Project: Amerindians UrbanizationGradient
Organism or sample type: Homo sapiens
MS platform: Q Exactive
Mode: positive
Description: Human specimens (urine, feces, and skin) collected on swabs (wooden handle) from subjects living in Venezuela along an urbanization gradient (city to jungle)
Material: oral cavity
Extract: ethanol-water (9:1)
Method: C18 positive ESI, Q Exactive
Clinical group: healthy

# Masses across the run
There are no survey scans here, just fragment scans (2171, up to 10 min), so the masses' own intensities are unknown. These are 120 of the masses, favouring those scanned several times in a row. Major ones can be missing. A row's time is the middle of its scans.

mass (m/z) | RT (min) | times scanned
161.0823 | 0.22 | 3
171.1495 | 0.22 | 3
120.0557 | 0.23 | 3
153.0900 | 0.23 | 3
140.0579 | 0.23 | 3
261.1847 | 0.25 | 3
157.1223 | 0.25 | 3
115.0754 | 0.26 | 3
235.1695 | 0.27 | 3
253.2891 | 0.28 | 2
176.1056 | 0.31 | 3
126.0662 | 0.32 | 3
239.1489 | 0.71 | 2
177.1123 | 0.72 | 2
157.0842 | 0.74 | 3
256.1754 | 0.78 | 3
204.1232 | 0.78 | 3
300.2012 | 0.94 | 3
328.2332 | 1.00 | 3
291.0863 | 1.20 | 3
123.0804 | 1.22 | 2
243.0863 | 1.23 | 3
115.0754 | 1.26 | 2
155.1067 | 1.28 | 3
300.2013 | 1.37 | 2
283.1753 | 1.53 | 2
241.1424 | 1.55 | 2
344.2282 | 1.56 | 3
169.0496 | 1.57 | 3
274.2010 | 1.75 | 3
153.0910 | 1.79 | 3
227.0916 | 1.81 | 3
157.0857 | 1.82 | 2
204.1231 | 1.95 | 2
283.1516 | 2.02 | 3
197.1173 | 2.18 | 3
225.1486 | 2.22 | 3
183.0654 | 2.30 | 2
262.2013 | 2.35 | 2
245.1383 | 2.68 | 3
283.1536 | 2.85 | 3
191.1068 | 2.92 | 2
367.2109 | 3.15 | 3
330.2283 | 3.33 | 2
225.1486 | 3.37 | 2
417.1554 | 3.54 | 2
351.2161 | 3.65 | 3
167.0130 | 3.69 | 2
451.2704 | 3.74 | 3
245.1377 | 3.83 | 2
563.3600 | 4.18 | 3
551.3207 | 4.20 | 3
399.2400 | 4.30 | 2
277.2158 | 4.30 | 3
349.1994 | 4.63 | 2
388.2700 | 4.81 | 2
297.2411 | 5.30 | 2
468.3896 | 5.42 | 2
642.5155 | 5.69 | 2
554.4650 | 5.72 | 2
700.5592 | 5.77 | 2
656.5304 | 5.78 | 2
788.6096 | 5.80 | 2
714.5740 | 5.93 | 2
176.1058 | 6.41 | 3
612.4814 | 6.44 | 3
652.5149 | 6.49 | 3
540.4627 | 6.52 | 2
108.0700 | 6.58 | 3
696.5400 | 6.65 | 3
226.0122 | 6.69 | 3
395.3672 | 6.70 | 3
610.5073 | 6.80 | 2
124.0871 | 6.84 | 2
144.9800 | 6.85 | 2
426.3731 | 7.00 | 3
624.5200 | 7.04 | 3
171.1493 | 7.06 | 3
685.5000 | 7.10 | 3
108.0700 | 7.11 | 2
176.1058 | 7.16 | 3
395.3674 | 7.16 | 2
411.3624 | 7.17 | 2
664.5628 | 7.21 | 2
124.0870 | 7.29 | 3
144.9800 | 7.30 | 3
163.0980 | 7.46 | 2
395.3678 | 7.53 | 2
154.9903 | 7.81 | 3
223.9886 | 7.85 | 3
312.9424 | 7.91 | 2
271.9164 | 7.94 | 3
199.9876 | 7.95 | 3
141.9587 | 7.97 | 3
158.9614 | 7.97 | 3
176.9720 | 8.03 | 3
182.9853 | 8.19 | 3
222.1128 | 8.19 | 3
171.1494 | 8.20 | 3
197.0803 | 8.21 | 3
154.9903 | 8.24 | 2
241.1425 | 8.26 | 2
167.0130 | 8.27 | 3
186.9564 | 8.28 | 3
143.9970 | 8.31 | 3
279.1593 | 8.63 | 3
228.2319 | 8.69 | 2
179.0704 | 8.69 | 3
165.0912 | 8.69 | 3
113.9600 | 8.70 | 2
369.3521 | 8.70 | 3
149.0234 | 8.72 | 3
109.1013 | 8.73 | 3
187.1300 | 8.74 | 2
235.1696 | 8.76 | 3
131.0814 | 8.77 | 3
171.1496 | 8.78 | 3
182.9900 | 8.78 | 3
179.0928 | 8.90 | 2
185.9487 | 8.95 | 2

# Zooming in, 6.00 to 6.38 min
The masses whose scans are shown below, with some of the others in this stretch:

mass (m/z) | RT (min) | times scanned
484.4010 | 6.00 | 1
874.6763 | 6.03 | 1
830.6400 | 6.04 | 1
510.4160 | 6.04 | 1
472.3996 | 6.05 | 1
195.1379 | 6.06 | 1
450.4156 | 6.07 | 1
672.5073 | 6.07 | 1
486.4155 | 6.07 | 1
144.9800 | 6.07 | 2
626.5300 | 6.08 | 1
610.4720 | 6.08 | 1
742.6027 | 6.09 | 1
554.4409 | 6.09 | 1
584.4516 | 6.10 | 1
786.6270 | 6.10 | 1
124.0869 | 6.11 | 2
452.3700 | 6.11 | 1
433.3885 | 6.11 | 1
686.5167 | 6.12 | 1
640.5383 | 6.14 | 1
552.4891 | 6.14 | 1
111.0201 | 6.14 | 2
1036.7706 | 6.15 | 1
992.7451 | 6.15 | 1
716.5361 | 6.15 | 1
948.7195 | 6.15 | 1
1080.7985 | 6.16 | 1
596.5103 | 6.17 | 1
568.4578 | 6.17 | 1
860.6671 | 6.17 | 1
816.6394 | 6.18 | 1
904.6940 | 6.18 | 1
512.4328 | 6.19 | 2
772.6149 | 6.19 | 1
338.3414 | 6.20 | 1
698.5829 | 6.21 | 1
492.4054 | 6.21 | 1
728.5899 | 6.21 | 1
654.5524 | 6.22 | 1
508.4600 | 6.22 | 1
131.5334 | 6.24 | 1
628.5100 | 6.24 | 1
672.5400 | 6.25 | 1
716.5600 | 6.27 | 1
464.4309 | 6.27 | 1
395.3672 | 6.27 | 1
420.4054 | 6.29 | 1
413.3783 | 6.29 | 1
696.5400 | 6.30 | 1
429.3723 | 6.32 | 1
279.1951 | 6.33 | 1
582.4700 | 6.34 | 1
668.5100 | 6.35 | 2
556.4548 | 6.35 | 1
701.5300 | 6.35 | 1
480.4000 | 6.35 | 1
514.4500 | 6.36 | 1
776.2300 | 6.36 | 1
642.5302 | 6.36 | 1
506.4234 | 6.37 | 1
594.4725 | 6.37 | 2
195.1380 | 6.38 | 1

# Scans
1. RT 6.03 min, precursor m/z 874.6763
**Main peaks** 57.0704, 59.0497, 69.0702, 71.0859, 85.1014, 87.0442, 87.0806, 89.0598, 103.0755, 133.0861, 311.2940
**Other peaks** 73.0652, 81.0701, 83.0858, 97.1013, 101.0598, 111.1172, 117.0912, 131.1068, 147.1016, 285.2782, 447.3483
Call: Small ions: 131.1068 C7H15O2+, 117.0912 C6H13O2+, 111.1172 C8H15+, 97.1013 C7H13+, 89.0598 C4H9O2+, 87.0806 C5H11O+, 87.0442 C4H7O2+, 85.1014 C6H13+, 83.0858 C6H11+, 81.0701 C6H9+, 73.0652 C4H9O+, 71.0859 C5H11+, 69.0702 C5H9+, 59.0497 C3H7O+, 57.0704 C4H9+.

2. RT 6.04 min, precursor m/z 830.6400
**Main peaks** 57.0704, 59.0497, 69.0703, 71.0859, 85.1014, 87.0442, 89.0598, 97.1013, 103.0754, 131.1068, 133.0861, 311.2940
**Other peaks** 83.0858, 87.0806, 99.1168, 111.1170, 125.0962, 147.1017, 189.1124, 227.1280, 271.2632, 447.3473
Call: Ion formula probably C46H88NO11+. This scan alone may not settle the call. Confidence 0.61.
Annotated peaks:
- m/z 57.0704 C4H9+
- m/z 59.0497 C3H7O+
- m/z 69.0703 C5H9+
- m/z 71.0859 C5H11+
- m/z 83.0858 C6H11+
- m/z 85.1014 C6H13+
- m/z 87.0442 C4H7O2+
- m/z 87.0806 C5H11O+
- m/z 97.1013 C7H13+
- m/z 99.1168 C7H15+
- m/z 103.0754 C5H11O2+
- m/z 111.1170 C8H15+
- m/z 131.1068 C7H15O2+
- m/z 147.1017 C7H15O3+
- m/z 189.1124 C9H17O4+
- m/z 227.1280 C12H19O4+
- m/z 271.2632 C17H35O2+
- m/z 311.2940 C20H39O2+
- m/z 447.3473 C28H47O4+

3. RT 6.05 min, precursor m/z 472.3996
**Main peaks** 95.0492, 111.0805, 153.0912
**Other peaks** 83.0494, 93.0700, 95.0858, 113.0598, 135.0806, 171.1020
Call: Likely formula C27H50O5 ([M+NH4]+, ion C27H54NO5+). This scan alone may not settle the call. Confidence 0.76.
Annotated peaks:
- m/z 93.0700 C7H9+
- m/z 95.0492 C6H7O+
- m/z 111.0805 C7H11O+
- m/z 113.0598 C6H9O2+
- m/z 135.0806 C9H11O+
- m/z 153.0912 C9H13O2+

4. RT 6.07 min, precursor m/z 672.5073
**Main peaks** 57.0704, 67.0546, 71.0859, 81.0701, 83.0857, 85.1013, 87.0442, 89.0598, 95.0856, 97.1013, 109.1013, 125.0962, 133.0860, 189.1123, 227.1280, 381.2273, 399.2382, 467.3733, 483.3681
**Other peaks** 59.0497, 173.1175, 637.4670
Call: Ion formula probably C37H70NO9+.
Annotated peaks:
- m/z 57.0704 C4H9+
- m/z 59.0497 C3H7O+
- m/z 67.0546 C5H7+
- m/z 71.0859 C5H11+
- m/z 81.0701 C6H9+
- m/z 83.0857 C6H11+
- m/z 85.1013 C6H13+
- m/z 87.0442 C4H7O2+
- m/z 95.0856 C7H11+
- m/z 97.1013 C7H13+
- m/z 109.1013 C8H13+
- m/z 173.1175 C9H17O3+
- m/z 189.1123 C9H17O4+
- m/z 227.1280 C12H19O4+
- m/z 399.2382 C21H35O7+
- m/z 467.3733 C28H51O5+
- m/z 483.3681 C28H51O6+
- m/z 637.4670 C37H65O8+

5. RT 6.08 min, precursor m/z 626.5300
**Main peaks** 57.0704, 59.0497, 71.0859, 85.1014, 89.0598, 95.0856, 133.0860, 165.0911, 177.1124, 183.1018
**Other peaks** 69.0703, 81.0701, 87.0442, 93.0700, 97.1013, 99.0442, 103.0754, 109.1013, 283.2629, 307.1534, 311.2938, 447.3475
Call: Small ions: 109.1013 C8H13+, 97.1013 C7H13+, 95.0856 C7H11+, 93.0700 C7H9+, 89.0598 C4H9O2+, 87.0442 C4H7O2+, 85.1014 C6H13+, 81.0701 C6H9+, 71.0859 C5H11+, 69.0703 C5H9+, 59.0497 C3H7O+, 57.0704 C4H9+.

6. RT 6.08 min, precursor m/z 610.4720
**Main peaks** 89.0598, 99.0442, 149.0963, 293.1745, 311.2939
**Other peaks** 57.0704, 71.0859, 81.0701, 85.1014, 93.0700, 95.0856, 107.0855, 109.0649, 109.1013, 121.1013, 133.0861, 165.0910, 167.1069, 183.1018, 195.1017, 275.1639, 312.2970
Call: Small ions: 109.1013 C8H13+, 107.0855 C8H11+, 95.0856 C7H11+, 93.0700 C7H9+, 89.0598 C4H9O2+, 85.1014 C6H13+, 81.0701 C6H9+, 71.0859 C5H11+, 57.0704 C4H9+.

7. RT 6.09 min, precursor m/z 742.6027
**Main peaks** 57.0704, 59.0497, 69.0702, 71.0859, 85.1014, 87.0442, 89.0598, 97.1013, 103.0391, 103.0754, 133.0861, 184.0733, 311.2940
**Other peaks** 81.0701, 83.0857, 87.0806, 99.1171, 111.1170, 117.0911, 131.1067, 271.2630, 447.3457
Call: Likely formula C39H80O11 ([M+NH4]+, ion C39H84NO11+). Confidence 0.83. Likely class: Organooxygen compounds.
Annotated peaks:
- m/z 57.0704 C4H9+
- m/z 59.0497 C3H7O+
- m/z 69.0702 C5H9+
- m/z 71.0859 C5H11+
- m/z 81.0701 C6H9+
- m/z 83.0857 C6H11+
- m/z 85.1014 C6H13+
- m/z 87.0442 C4H7O2+
- m/z 87.0806 C5H11O+
- m/z 97.1013 C7H13+
- m/z 99.1171 C7H15+
- m/z 103.0391 C4H7O3+
- m/z 103.0754 C5H11O2+
- m/z 111.1170 C8H15+
- m/z 117.0911 C6H13O2+
- m/z 131.1067 C7H15O2+
- m/z 271.2630 C17H35O2+
- m/z 311.2940 C20H39O2+
Structure candidates for C39H80O11 [M+NH4]+, most likely first:
- CCCCCCCCCCCCOCCOCCOCCOCCOCCOCCOCCOCCOCCOCCOCCCCCCC 0.05
- CCCCCCCCCCCCOCCOCCOCCOCC(C)OCC(C)OCC(C)OCC(C)OCC(C)OCC(C)OCC(C)O (in silico) 0.05
- CCCCCCCCCCCCOCC(C)OCC(C)OCC(C)OCC(C)OCC(C)OCC(C)OCC(C)OCCOCCOCCO (in silico) 0.03
- none of these 0.87

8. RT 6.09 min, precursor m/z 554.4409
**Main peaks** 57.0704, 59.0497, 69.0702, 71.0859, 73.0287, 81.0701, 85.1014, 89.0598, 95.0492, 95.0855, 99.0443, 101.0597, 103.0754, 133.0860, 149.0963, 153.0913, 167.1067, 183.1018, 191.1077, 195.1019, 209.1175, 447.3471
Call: Ion formula probably C32H60NO6+. Another ion of the same compound would help confirm this. Confidence 0.70.
Annotated peaks:
- m/z 57.0704 C4H9+
- m/z 59.0497 C3H7O+
- m/z 69.0702 C5H9+
- m/z 71.0859 C5H11+
- m/z 73.0287 C3H5O2+
- m/z 81.0701 C6H9+
- m/z 85.1014 C6H13+
- m/z 95.0492 C6H7O+
- m/z 95.0855 C7H11+
- m/z 99.0443 C5H7O2+
- m/z 101.0597 C5H9O2+
- m/z 103.0754 C5H11O2+
- m/z 149.0963 C10H13O+
- m/z 153.0913 C9H13O2+
- m/z 167.1067 C10H15O2+
- m/z 183.1018 C10H15O3+
- m/z 191.1077 C12H15O2+
- m/z 195.1019 C11H15O3+
- m/z 209.1175 C12H17O3+

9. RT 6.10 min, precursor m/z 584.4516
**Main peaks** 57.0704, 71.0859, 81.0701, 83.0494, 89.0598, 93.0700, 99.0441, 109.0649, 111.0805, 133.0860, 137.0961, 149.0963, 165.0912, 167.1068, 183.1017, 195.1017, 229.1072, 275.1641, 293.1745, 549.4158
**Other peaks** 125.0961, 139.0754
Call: Ion formula probably C33H62NO7+. Confidence 0.58.
Annotated peaks:
- m/z 57.0704 C4H9+
- m/z 71.0859 C5H11+
- m/z 81.0701 C6H9+
- m/z 83.0494 C5H7O+
- m/z 93.0700 C7H9+
- m/z 99.0441 C5H7O2+
- m/z 109.0649 C7H9O+
- m/z 111.0805 C7H11O+
- m/z 137.0961 C9H13O+
- m/z 139.0754 C8H11O2+
- m/z 149.0963 C10H13O+
- m/z 165.0912 C10H13O2+
- m/z 167.1068 C10H15O2+
- m/z 183.1017 C10H15O3+
- m/z 195.1017 C11H15O3+
- m/z 229.1072 C11H17O5+
- m/z 275.1641 C17H23O3+
- m/z 293.1745 C17H25O4+
- m/z 549.4158 C33H57O6+

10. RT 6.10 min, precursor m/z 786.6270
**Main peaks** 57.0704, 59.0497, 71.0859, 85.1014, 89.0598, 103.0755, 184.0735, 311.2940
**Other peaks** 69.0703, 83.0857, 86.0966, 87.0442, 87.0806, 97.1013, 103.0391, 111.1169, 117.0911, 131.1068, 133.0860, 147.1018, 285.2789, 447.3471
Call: Small ions: 147.1018 C7H15O3+, 111.1169 C8H15+, 103.0391 C4H7O3+, 97.1013 C7H13+, 89.0598 C4H9O2+, 87.0806 C5H11O+, 87.0442 C4H7O2+, 86.0966 C5H12N+, 85.1014 C6H13+, 83.0857 C6H11+, 71.0859 C5H11+, 69.0703 C5H9+, 59.0497 C3H7O+, 57.0704 C4H9+.

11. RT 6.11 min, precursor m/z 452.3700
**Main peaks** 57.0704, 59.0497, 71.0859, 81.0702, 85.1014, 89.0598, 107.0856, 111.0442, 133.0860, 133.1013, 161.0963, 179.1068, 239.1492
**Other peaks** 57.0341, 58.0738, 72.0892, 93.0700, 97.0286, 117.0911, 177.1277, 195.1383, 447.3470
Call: Ion formula probably C27H50NO4+. Confidence 0.59.
Annotated peaks:
- m/z 57.0341 C3H5O+
- m/z 57.0704 C4H9+
- m/z 59.0497 C3H7O+
- m/z 71.0859 C5H11+
- m/z 81.0702 C6H9+
- m/z 85.1014 C6H13+
- m/z 93.0700 C7H9+
- m/z 97.0286 C5H5O2+
- m/z 107.0856 C8H11+
- m/z 111.0442 C6H7O2+
- m/z 117.0911 C6H13O2+
- m/z 161.0963 C11H13O+
- m/z 177.1277 C12H17O+
- m/z 179.1068 C11H15O2+
- m/z 195.1383 C12H19O2+

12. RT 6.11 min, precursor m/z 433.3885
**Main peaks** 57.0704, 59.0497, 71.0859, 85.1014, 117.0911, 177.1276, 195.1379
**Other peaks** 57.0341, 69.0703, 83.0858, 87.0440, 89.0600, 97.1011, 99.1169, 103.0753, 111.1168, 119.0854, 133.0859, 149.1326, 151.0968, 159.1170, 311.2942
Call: Likely formula C25H52O5 ([M+H]+, ion C25H53O5+). Confidence 0.85. Likely class: Organooxygen compounds.
Annotated peaks:
- m/z 57.0704 C4H9+
- m/z 59.0497 C3H7O+
- m/z 69.0703 C5H9+
- m/z 71.0859 C5H11+
- m/z 85.1014 C6H13+
- m/z 97.1011 C7H13+
- m/z 99.1169 C7H15+
- m/z 117.0911 C6H13O2+
- m/z 149.1326 C11H17+
- m/z 151.0968 C6H15O4+
- m/z 159.1170 C12H15+
- m/z 177.1276 C12H17O+
- m/z 195.1379 C12H19O2+
Structure candidates for C25H52O5 [M+H]+, most likely first:
- CCCCCCCCCCCCCOCC(C)OCC(C)OCC(C)OCC(C)O (in silico) 0.16
- none of these 0.84

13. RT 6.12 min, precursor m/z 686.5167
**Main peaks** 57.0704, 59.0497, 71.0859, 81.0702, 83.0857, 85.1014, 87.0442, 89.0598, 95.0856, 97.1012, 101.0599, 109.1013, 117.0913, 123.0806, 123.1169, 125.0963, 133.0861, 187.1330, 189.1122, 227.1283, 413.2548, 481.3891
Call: Ion formula probably C38H72NO9+. This scan alone may not settle the call. Confidence 0.62.
Annotated peaks:
- m/z 57.0704 C4H9+
- m/z 59.0497 C3H7O+
- m/z 71.0859 C5H11+
- m/z 81.0702 C6H9+
- m/z 83.0857 C6H11+
- m/z 85.1014 C6H13+
- m/z 87.0442 C4H7O2+
- m/z 95.0856 C7H11+
- m/z 97.1012 C7H13+
- m/z 101.0599 C5H9O2+
- m/z 109.1013 C8H13+
- m/z 117.0913 C6H13O2+
- m/z 123.1169 C9H15+
- m/z 187.1330 C10H19O3+
- m/z 189.1122 C9H17O4+
- m/z 227.1283 C12H19O4+
- m/z 413.2548 C22H37O7+
- m/z 481.3891 C29H53O5+

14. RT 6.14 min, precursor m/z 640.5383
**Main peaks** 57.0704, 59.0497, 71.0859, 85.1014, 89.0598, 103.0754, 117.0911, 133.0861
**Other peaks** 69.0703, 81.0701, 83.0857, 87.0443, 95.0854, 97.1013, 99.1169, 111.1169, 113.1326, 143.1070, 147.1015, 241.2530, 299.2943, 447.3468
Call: Tentatively CCCCCCCCCCCCCCCCCCOCCOCCOCCOCCOCCOCCOCCOCCO or a related isomer (C34H70O9, [M+NH4]+). Confidence 0.57. Likely class: Organooxygen compounds.
Annotated peaks:
- m/z 57.0704 C4H9+
- m/z 59.0497 C3H7O+
- m/z 69.0703 C5H9+
- m/z 71.0859 C5H11+
- m/z 81.0701 C6H9+
- m/z 83.0857 C6H11+
- m/z 85.1014 C6H13+
- m/z 87.0443 C4H7O2+
- m/z 95.0854 C7H11+
- m/z 97.1013 C7H13+
- m/z 99.1169 C7H15+
- m/z 103.0754 C5H11O2+
- m/z 111.1169 C8H15+
- m/z 113.1326 C8H17+
- m/z 117.0911 C6H13O2+
- m/z 143.1070 C8H15O2+
- m/z 147.1015 C7H15O3+
- m/z 241.2530 C16H33O+
- m/z 299.2943 C19H39O2+

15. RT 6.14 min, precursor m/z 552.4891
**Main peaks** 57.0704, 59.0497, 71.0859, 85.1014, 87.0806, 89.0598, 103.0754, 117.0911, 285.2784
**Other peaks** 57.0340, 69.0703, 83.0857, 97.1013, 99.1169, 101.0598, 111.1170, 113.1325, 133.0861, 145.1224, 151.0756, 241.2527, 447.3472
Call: Small ions: 113.1325 C8H17+, 111.1170 C8H15+, 99.1169 C7H15+, 97.1013 C7H13+, 89.0598 C4H9O2+, 87.0806 C5H11O+, 85.1014 C6H13+, 83.0857 C6H11+, 71.0859 C5H11+, 69.0703 C5H9+, 59.0497 C3H7O+, 57.0704 C4H9+, 57.0340 C3H5O+.

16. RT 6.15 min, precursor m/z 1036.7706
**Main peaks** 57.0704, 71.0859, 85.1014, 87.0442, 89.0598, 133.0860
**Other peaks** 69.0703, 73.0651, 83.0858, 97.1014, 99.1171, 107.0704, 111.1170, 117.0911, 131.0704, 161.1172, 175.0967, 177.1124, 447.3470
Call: Likely formula C52H106O18 ([M+NH4]+, ion C52H110NO18+). Confidence 0.82.
Annotated peaks:
- m/z 57.0704 C4H9+
- m/z 71.0859 C5H11+
- m/z 73.0651 C4H9O+
- m/z 83.0858 C6H11+
- m/z 85.1014 C6H13+
- m/z 87.0442 C4H7O2+
- m/z 89.0598 C4H9O2+
- m/z 97.1014 C7H13+
- m/z 111.1170 C8H15+
- m/z 117.0911 C6H13O2+
- m/z 131.0704 C6H11O3+
- m/z 177.1124 C8H17O4+
- m/z 447.3470 C28H47O4+
Structure candidates for C52H106O18 [M+NH4]+, most likely first:
- CCCCCCCCCCCCCCCCCCOCCOCCOCCOCCOCCOCCOCCOCCOCCOCCOCCOCCOCCOCCOCCOCCOCCO 0.48
- none of these 0.52

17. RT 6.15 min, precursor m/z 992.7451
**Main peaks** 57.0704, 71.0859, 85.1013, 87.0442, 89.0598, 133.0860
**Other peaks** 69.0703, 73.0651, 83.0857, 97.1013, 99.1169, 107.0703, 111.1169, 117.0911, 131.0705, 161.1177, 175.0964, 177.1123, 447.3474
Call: Tentatively CCCCCCCCCCCCCCCCCCOCCOCCOCCOCCOCCOCCOCCOCCOCCOCCOCCOCCOCCOCCOCCOCCO or a related isomer (C50H102O17, [M+NH4]+). Confidence 0.52.
Annotated peaks:
- m/z 57.0704 C4H9+
- m/z 69.0703 C5H9+
- m/z 71.0859 C5H11+
- m/z 73.0651 C4H9O+
- m/z 83.0857 C6H11+
- m/z 85.1013 C6H13+
- m/z 87.0442 C4H7O2+
- m/z 89.0598 C4H9O2+
- m/z 97.1013 C7H13+
- m/z 117.0911 C6H13O2+
- m/z 177.1123 C8H17O4+
- m/z 447.3474 C28H47O4+
Structure candidates for C50H102O17 [M+NH4]+, most likely first:
- CCCCCCCCCCCCCCCCCCOCCOCCOCCOCCOCCOCCOCCOCCOCCOCCOCCOCCOCCOCCOCCOCCO 0.40
- CC(C)CCCCCCCCCCCCCCCOCCOCCOCCOCCOCCOCCOCCOCCOCCOCCOCCOCCOCCOCCOCCOCCO 0.07
- none of these 0.53

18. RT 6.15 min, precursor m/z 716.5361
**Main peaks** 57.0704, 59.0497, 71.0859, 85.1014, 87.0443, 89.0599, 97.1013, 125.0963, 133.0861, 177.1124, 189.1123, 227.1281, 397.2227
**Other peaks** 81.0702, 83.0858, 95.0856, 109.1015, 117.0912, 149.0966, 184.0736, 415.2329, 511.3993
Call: Small ions: 149.0966 C10H13O+, 109.1015 C8H13+, 97.1013 C7H13+, 95.0856 C7H11+, 89.0599 C4H9O2+, 87.0443 C4H7O2+, 85.1014 C6H13+, 83.0858 C6H11+, 81.0702 C6H9+, 71.0859 C5H11+, 59.0497 C3H7O+, 57.0704 C4H9+.

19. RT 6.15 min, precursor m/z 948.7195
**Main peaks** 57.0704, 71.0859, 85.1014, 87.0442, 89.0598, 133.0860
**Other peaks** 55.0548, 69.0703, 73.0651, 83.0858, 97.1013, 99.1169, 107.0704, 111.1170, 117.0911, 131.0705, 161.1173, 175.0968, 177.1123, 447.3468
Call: Likely formula C48H98O16 ([M+NH4]+, ion C48H102NO16+). Confidence 0.87.
Annotated peaks:
- m/z 57.0704 C4H9+
- m/z 71.0859 C5H11+
- m/z 73.0651 C4H9O+
- m/z 83.0858 C6H11+
- m/z 85.1014 C6H13+
- m/z 87.0442 C4H7O2+
- m/z 89.0598 C4H9O2+
- m/z 97.1013 C7H13+
- m/z 117.0911 C6H13O2+
- m/z 177.1123 C8H17O4+
- m/z 447.3468 C28H47O4+
Structure candidates for C48H98O16 [M+NH4]+, most likely first:
- CCCCCCCCCCCCCCCCCCOCCOCCOCCOCCOCCOCCOCCOCCOCCOCCOCCOCCOCCOCCOCCO 0.48
- none of these 0.52

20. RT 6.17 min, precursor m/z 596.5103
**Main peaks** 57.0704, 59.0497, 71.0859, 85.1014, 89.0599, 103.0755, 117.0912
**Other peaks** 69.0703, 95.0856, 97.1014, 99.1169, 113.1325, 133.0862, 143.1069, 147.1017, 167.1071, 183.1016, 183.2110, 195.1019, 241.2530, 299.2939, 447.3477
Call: Tentatively CCCCCCCCCCCCCOCC(C)OCC(C)OCC(C)OCC(C)OCC(C)OCCOCCO or a related isomer (C32H66O8, [M+NH4]+). Confidence 0.51. Likely class: Organooxygen compounds.
Annotated peaks:
- m/z 57.0704 C4H9+
- m/z 59.0497 C3H7O+
- m/z 69.0703 C5H9+
- m/z 71.0859 C5H11+
- m/z 85.1014 C6H13+
- m/z 95.0856 C7H11+
- m/z 97.1014 C7H13+
- m/z 99.1169 C7H15+
- m/z 103.0755 C5H11O2+
- m/z 113.1325 C8H17+
- m/z 117.0912 C6H13O2+
- m/z 143.1069 C8H15O2+
- m/z 147.1017 C7H15O3+
- m/z 167.1071 C10H15O2+
- m/z 183.1016 C10H15O3+
- m/z 183.2110 C13H27+
- m/z 195.1019 C11H15O3+
- m/z 241.2530 C16H33O+
- m/z 299.2939 C19H39O2+
Structure candidates for C32H66O8 [M+NH4]+, most likely first:
- CCCCCCCCCCCCCOCC(C)OCC(C)OCC(C)OCC(C)OCC(C)OCCOCCO 0.24
- CCCCCCCCCCCCCCOCC(C)OCC(C)OCC(C)OCC(C)OCCOCCOCCO 0.03
- none of these 0.73

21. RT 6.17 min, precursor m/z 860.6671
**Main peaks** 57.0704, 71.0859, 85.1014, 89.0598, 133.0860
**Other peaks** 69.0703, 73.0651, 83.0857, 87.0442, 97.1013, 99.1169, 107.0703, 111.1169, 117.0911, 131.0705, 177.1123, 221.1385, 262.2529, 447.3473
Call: Likely formula C44H90O14 ([M+NH4]+, ion C44H94NO14+). Confidence 0.86.
Annotated peaks:
- m/z 57.0704 C4H9+
- m/z 69.0703 C5H9+
- m/z 71.0859 C5H11+
- m/z 73.0651 C4H9O+
- m/z 83.0857 C6H11+
- m/z 85.1014 C6H13+
- m/z 87.0442 C4H7O2+
- m/z 89.0598 C4H9O2+
- m/z 97.1013 C7H13+
- m/z 111.1169 C8H15+
- m/z 117.0911 C6H13O2+
- m/z 177.1123 C8H17O4+
- m/z 447.3473 C28H47O4+
Structure candidates for C44H90O14 [M+NH4]+, most likely first:
- CCCCCCCCCCCCCCCCCCOCCOCCOCCOCCOCCOCCOCCOCCOCCOCCOCCOCCOCCO 0.51
- none of these 0.49

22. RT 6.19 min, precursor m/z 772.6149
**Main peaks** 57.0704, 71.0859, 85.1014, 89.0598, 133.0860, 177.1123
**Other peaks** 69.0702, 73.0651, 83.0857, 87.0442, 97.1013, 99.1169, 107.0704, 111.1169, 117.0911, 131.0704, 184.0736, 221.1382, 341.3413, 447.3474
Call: Tentatively CCCCCCCCCCCCCCCCCCOCCOCCOCCOCCOCCOCCOCCOCCOCCOCCOCCO or a related isomer (C40H82O12, [M+NH4]+). Confidence 0.59. Likely class: Organooxygen compounds.
Annotated peaks:
- m/z 57.0704 C4H9+
- m/z 69.0702 C5H9+
- m/z 71.0859 C5H11+
- m/z 73.0651 C4H9O+
- m/z 83.0857 C6H11+
- m/z 85.1014 C6H13+
- m/z 87.0442 C4H7O2+
- m/z 89.0598 C4H9O2+
- m/z 97.1013 C7H13+
- m/z 111.1169 C8H15+
- m/z 117.0911 C6H13O2+
- m/z 177.1123 C8H17O4+

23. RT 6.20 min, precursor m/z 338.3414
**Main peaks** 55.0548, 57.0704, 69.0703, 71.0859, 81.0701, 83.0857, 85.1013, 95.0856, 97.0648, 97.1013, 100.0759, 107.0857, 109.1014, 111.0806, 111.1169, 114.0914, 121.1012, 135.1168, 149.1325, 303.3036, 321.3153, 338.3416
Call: Likely formula C22H43NO ([M+H]+, ion C22H44NO+). Confidence 0.95. Likely class: Fatty Acyls.
Annotated peaks:
- m/z 55.0548 C4H7+
- m/z 57.0704 C4H9+
- m/z 69.0703 C5H9+
- m/z 71.0859 C5H11+
- m/z 81.0701 C6H9+
- m/z 83.0857 C6H11+
- m/z 85.1013 C6H13+
- m/z 95.0856 C7H11+
- m/z 97.0648 C6H9O+
- m/z 97.1013 C7H13+
- m/z 100.0759 C5H10NO+
- m/z 107.0857 C8H11+
- m/z 109.1014 C8H13+
- m/z 111.0806 C7H11O+
- m/z 111.1169 C8H15+
- m/z 114.0914 C6H12NO+
- m/z 135.1168 C10H15+
- m/z 149.1325 C11H17+
- m/z 303.3036 C22H39+
- m/z 321.3153 C22H41O+
- m/z 338.3416 precursor

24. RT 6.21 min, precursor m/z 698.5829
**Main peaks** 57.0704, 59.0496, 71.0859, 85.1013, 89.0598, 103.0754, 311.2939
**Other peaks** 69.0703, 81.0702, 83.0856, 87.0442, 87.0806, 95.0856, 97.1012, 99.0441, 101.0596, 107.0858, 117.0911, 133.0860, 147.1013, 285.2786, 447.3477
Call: Ion formula probably C37H80NO10+. Confidence 0.56.
Annotated peaks:
- m/z 57.0704 C4H9+
- m/z 59.0496 C3H7O+
- m/z 69.0703 C5H9+
- m/z 71.0859 C5H11+
- m/z 81.0702 C6H9+
- m/z 83.0856 C6H11+
- m/z 85.1013 C6H13+
- m/z 87.0442 C4H7O2+
- m/z 87.0806 C5H11O+
- m/z 95.0856 C7H11+
- m/z 97.1012 C7H13+
- m/z 99.0441 C5H7O2+
- m/z 101.0596 C5H9O2+
- m/z 103.0754 C5H11O2+
- m/z 107.0858 C8H11+
- m/z 117.0911 C6H13O2+
- m/z 147.1013 C7H15O3+
- m/z 285.2786 C18H37O2+
- m/z 311.2939 C20H39O2+
Structure candidates for C37H76O10 [M+NH4]+, most likely first:
- CCCCCCCCCCCCCOCC(C)OCC(C)OCC(C)OCC(C)OCC(C)OCC(C)OCCOCCOCCO 0.20
- CCCCCCCCCCCCCCCOCC(C)OCC(C)OCC(C)OCC(C)OCCOCCOCCOCCOCCO 0.05
- CCCCCCCCCCCCCCOCC(C)OCC(C)OCC(C)OCC(C)OCC(C)OCCOCCOCCOCCO 0.04
- none of these 0.71

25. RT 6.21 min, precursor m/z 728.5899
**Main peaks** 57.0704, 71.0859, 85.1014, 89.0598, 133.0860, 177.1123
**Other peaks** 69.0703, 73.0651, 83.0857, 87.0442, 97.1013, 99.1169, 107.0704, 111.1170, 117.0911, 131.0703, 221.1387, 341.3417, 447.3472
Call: Tentatively CCCCCCCCCCCCCCCCCCOCCOCCOCCOCCOCCOCCOCCOCCOCCOCCO or a related isomer (C38H78O11, [M+NH4]+). Confidence 0.69. Likely class: Organooxygen compounds.
Annotated peaks:
- m/z 57.0704 C4H9+
- m/z 71.0859 C5H11+
- m/z 73.0651 C4H9O+
- m/z 83.0857 C6H11+
- m/z 85.1014 C6H13+
- m/z 87.0442 C4H7O2+
- m/z 97.1013 C7H13+
- m/z 111.1170 C8H15+
- m/z 117.0911 C6H13O2+

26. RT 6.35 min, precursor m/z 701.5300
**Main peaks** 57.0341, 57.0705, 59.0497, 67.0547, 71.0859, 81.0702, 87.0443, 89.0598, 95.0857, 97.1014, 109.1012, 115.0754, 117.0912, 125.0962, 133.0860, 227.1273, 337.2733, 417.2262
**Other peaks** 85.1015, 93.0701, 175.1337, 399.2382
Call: Ion formula probably C39H75NO7P+. What was isolated is the M+1 isotope of that ion. Confidence 0.60.

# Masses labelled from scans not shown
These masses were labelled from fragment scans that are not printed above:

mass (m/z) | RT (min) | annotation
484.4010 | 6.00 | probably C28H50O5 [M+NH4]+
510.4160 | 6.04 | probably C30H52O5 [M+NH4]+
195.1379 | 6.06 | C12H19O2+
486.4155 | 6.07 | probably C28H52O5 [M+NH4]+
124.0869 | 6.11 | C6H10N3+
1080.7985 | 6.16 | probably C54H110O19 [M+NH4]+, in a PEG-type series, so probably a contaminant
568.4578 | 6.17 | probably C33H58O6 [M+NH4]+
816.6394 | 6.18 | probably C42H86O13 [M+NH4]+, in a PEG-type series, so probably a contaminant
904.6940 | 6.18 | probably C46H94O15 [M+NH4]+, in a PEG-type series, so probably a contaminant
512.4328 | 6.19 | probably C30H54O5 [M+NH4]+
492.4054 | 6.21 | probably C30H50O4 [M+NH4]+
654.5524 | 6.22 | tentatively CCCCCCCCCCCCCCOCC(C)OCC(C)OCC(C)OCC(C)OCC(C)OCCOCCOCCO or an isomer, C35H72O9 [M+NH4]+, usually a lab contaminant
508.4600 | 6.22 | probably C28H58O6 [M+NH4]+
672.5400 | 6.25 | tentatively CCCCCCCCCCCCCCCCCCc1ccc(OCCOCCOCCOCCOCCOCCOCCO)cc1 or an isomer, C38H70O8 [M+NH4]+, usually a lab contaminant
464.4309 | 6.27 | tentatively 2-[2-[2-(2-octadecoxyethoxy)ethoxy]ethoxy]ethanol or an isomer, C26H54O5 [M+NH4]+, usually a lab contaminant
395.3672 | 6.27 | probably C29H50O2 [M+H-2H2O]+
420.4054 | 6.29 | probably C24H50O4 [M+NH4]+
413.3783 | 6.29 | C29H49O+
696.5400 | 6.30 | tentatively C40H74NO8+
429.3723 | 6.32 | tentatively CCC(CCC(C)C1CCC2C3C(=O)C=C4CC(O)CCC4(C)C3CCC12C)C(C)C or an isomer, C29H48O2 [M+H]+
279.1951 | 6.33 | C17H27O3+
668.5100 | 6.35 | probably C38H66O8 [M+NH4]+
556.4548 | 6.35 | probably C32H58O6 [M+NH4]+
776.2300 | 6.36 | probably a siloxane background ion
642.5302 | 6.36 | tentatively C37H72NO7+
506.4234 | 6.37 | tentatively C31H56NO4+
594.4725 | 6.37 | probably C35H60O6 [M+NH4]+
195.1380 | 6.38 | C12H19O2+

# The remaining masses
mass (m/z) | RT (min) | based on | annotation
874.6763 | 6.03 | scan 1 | unassigned
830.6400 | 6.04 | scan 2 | tentatively C46H88NO11+
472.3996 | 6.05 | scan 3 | probably C27H50O5 [M+NH4]+
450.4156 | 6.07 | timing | probably [M+NH4]+ of the molecule that gives 433.3885 (C25H52O5)
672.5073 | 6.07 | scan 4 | tentatively C37H70NO9+
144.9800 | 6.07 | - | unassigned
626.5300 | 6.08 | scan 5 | unassigned
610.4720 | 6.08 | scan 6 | unassigned
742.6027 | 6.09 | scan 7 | probably C39H80O11 [M+NH4]+
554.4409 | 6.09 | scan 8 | tentatively C32H60NO6+
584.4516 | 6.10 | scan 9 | tentatively C33H62NO7+
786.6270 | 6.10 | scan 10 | unassigned
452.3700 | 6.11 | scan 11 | tentatively C27H50NO4+
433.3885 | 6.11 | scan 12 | probably C25H52O5 [M+H]+
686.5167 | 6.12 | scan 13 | tentatively C38H72NO9+
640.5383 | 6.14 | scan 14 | tentatively CCCCCCCCCCCCCCCCCCOCCOCCOCCOCCOCCOCCOCCOCCO or an isomer, C34H70O9 [M+NH4]+, usually a lab contaminant
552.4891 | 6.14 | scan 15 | unassigned
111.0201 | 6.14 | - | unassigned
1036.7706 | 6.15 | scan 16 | probably C52H106O18 [M+NH4]+, in a PEG-type series, so probably a contaminant
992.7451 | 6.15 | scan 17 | tentatively CCCCCCCCCCCCCCCCCCOCCOCCOCCOCCOCCOCCOCCOCCOCCOCCOCCOCCOCCOCCOCCOCCO or an isomer, C50H102O17 [M+NH4]+, usually a lab contaminant
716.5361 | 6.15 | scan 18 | unassigned
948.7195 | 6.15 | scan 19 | probably C48H98O16 [M+NH4]+, in a PEG-type series, so probably a contaminant
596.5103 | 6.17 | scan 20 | tentatively CCCCCCCCCCCCCOCC(C)OCC(C)OCC(C)OCC(C)OCC(C)OCCOCCO or an isomer, C32H66O8 [M+NH4]+, usually a lab contaminant
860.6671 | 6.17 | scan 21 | probably C44H90O14 [M+NH4]+, in a PEG-type series, so probably a contaminant
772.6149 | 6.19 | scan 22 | tentatively CCCCCCCCCCCCCCCCCCOCCOCCOCCOCCOCCOCCOCCOCCOCCOCCOCCO or an isomer, C40H82O12 [M+NH4]+, usually a lab contaminant
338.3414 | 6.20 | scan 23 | probably C22H43NO [M+H]+
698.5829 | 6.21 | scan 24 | tentatively C37H80NO10+
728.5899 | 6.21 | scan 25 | tentatively CCCCCCCCCCCCCCCCCCOCCOCCOCCOCCOCCOCCOCCOCCOCCOCCO or an isomer, C38H78O11 [M+NH4]+, usually a lab contaminant
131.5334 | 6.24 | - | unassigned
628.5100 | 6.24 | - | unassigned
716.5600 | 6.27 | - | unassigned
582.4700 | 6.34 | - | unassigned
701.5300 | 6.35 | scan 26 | perhaps an isotope peak of C39H75NO7P+
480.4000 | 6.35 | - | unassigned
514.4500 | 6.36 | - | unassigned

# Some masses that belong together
- At 6.11 min, 2 masses probably come from one molecule, C25H52O5: 433.3885 [M+H]+ and 450.4156 [M+NH4]+.